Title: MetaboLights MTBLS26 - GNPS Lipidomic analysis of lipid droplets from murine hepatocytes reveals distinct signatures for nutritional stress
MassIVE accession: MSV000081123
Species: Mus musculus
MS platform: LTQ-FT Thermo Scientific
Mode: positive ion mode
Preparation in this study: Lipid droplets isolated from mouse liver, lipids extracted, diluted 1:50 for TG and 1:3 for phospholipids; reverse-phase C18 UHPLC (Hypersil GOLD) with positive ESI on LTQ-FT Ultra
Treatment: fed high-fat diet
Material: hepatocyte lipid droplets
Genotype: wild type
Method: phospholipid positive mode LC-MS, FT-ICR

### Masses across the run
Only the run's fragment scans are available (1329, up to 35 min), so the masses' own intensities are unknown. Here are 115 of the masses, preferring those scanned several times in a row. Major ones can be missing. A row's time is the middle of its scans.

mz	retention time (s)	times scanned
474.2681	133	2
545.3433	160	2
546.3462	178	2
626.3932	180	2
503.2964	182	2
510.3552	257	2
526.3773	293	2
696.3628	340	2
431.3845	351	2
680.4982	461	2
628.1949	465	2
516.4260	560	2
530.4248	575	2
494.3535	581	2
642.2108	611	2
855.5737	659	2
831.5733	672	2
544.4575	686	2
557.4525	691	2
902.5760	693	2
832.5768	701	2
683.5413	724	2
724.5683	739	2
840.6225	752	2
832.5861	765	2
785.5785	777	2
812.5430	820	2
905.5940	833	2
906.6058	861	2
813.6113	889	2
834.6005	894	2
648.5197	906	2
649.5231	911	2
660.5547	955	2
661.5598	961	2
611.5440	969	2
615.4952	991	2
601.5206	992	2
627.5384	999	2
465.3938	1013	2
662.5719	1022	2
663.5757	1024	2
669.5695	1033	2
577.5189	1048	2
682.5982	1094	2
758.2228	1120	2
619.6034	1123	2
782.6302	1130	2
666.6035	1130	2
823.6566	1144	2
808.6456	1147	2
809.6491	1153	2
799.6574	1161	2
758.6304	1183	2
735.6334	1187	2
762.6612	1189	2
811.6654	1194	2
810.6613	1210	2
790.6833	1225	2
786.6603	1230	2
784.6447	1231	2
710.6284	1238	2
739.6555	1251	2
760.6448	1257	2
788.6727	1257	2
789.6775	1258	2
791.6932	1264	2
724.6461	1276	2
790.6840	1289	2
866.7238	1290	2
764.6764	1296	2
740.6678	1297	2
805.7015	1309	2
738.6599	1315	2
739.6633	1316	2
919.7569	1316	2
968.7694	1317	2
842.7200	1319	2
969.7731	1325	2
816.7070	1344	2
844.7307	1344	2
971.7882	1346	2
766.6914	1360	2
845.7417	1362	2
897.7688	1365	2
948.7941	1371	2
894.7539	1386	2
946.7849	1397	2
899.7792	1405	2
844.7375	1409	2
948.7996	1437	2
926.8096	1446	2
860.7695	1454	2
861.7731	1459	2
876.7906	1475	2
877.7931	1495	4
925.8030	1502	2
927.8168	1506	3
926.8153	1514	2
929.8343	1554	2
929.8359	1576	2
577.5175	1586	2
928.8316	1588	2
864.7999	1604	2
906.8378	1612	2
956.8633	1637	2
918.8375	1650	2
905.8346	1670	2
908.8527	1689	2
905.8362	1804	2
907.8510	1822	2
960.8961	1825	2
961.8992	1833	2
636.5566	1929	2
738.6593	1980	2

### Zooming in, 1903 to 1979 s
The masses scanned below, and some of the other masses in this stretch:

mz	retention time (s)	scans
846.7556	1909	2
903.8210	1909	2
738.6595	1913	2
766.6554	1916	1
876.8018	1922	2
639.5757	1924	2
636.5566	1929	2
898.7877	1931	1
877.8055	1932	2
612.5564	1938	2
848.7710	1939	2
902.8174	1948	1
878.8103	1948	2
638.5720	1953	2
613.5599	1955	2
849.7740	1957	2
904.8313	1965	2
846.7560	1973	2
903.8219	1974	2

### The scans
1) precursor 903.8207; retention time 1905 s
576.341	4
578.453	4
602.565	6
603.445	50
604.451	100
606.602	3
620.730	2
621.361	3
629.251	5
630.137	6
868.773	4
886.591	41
Tentative composition C57H108NO6+. The selected precursor is its M+1 isotope peak.

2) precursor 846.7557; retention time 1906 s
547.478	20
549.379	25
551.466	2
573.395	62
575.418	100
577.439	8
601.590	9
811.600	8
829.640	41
Tentative composition C53H100NO6+. Some main peaks are unassigned, so the spectrum may be mixed.

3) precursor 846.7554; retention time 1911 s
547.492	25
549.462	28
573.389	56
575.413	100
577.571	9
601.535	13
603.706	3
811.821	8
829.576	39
Tentative composition C53H100NO6+. Some main peaks are unassigned, so the spectrum may be mixed.

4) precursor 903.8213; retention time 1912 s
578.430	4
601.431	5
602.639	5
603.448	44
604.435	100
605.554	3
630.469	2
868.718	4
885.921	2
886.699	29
Tentative composition C57H108NO6+. The selected precursor is its M+1 isotope peak.

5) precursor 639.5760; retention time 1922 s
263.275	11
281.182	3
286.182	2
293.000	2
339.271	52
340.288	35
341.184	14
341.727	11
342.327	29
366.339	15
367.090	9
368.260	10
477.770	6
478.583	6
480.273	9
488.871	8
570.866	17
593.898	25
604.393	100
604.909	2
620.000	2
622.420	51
Tentative composition C39H76NO5+. The selected precursor is its M+1 isotope peak.

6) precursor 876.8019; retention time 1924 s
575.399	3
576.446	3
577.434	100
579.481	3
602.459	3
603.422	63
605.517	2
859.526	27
Tentative composition C55H106NO6+. A better scan would help confirm this. Some main peaks are unassigned, so the spectrum may be mixed.

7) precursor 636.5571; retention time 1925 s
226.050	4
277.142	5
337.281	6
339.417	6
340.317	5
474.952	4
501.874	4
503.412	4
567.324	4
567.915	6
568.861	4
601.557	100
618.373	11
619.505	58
Tentative composition C39H74NO5+. A better scan would help confirm this. Some main peaks are unassigned, so the spectrum may be mixed.

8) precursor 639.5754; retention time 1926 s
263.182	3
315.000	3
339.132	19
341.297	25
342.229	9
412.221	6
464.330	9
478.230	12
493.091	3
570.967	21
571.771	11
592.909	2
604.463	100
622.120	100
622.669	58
Tentative composition C39H76NO5+. The selected precursor is its M+1 isotope peak.

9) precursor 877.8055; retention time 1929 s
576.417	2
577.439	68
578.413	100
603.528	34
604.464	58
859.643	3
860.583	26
Tentative composition C55H106NO6+. The selected precursor is its M+1 isotope peak.

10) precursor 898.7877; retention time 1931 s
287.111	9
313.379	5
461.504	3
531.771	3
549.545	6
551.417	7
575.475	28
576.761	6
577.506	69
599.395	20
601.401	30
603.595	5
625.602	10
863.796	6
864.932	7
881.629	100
Tentative composition C57H104NO6+. A better scan would help confirm this. Some main peaks are unassigned, so the spectrum may be mixed.

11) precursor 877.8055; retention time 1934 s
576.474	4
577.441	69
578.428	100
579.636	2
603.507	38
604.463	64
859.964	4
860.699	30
Tentative composition C55H106NO6+. The selected precursor is its M+1 isotope peak.

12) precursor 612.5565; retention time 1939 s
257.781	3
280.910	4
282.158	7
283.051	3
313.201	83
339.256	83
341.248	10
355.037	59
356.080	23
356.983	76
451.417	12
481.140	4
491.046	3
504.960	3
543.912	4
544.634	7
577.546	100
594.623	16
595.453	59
Tentative composition C37H74NO5+. A better scan would help confirm this. Some main peaks are unassigned, so the spectrum may be mixed.

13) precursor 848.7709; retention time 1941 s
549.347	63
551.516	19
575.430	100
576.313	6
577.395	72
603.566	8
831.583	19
Tentative composition C53H102NO6+. A better scan would help confirm this. Some main peaks are unassigned, so the spectrum may be mixed.

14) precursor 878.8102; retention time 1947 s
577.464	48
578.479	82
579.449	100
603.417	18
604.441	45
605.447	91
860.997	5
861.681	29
Tentative composition C55H106NO6+. The selected precursor is its M+2 isotope peak.

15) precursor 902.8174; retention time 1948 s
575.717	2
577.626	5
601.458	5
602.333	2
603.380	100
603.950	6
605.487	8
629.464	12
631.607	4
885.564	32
Tentative composition C57H108NO6+. Some main peaks are unassigned, so the spectrum may be mixed.

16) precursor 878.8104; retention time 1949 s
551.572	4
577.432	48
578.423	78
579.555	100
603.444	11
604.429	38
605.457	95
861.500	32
Tentative composition C55H106NO6+. The selected precursor is its M+2 isotope peak.

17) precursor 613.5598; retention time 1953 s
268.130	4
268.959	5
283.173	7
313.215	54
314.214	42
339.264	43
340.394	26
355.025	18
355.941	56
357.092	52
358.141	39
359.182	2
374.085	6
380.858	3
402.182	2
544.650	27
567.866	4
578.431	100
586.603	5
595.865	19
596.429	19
Tentative composition C37H74NO5+. The selected precursor is its M+1 isotope peak.

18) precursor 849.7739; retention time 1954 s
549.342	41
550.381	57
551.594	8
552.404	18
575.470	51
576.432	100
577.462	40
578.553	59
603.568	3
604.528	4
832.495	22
Tentative composition C53H102NO6+. The selected precursor is its M+1 isotope peak.

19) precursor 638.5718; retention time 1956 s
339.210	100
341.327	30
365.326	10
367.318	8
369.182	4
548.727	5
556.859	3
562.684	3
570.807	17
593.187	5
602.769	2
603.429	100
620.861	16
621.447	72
Tentative composition C39H76NO5+. A better scan would help confirm this. Some main peaks are unassigned, so the spectrum may be mixed.

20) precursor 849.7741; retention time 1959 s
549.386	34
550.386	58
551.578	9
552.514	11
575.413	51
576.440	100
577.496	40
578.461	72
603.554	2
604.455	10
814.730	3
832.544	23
Tentative composition C53H102NO6+. The selected precursor is its M+1 isotope peak.

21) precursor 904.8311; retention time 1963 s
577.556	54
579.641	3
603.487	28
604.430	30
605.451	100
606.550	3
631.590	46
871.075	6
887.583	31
Tentative composition C57H110NO6+. Some main peaks are unassigned, so the spectrum may be mixed.

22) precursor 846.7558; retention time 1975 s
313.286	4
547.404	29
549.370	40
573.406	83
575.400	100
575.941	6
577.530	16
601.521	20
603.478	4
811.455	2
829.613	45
Tentative composition C53H100NO6+. A better scan would help confirm this. Some main peaks are unassigned, so the spectrum may be mixed.

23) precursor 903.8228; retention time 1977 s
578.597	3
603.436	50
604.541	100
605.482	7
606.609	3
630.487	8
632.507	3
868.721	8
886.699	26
Tentative composition C57H108NO6+.

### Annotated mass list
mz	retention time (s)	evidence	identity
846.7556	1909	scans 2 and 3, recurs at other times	tentatively C53H100NO6+ (the spectrum may be mixed) (perhaps background, or a peak's tail)
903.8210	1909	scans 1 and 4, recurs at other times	perhaps an isotope peak of C57H108NO6+ (perhaps background, or a peak's tail)
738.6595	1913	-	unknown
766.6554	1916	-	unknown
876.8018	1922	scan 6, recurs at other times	tentatively C55H106NO6+ (the spectrum may be mixed) (perhaps background, or a peak's tail)
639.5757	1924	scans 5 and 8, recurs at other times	perhaps an isotope peak of C39H76NO5+ (perhaps background, or a peak's tail)
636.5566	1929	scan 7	tentatively C39H74NO5+ (the spectrum may be mixed)
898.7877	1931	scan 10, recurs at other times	tentatively C57H104NO6+ (the spectrum may be mixed) (perhaps background, or a peak's tail)
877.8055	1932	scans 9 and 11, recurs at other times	perhaps an isotope peak of C55H106NO6+ (perhaps background, or a peak's tail)
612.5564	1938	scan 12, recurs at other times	tentatively C37H74NO5+ (the spectrum may be mixed) (perhaps background, or a peak's tail)
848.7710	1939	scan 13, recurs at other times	tentatively C53H102NO6+ (the spectrum may be mixed) (perhaps background, or a peak's tail)
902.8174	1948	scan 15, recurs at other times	tentatively C57H108NO6+ (the spectrum may be mixed) (perhaps background, or a peak's tail)
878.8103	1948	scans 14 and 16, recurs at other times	perhaps an isotope peak of C55H106NO6+ (perhaps background, or a peak's tail)
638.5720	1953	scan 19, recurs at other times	tentatively C39H76NO5+ (the spectrum may be mixed) (perhaps background, or a peak's tail)
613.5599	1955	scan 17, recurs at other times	perhaps an isotope peak of C37H74NO5+ (perhaps background, or a peak's tail)
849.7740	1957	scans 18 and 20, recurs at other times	perhaps an isotope peak of C53H102NO6+ (perhaps background, or a peak's tail)
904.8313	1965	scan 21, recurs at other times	tentatively C57H110NO6+ (the spectrum may be mixed) (perhaps background, or a peak's tail)
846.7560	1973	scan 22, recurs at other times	tentatively C53H100NO6+ (the spectrum may be mixed) (perhaps background, or a peak's tail)
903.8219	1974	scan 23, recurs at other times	perhaps an isotope peak of C57H108NO6+ (perhaps background, or a peak's tail)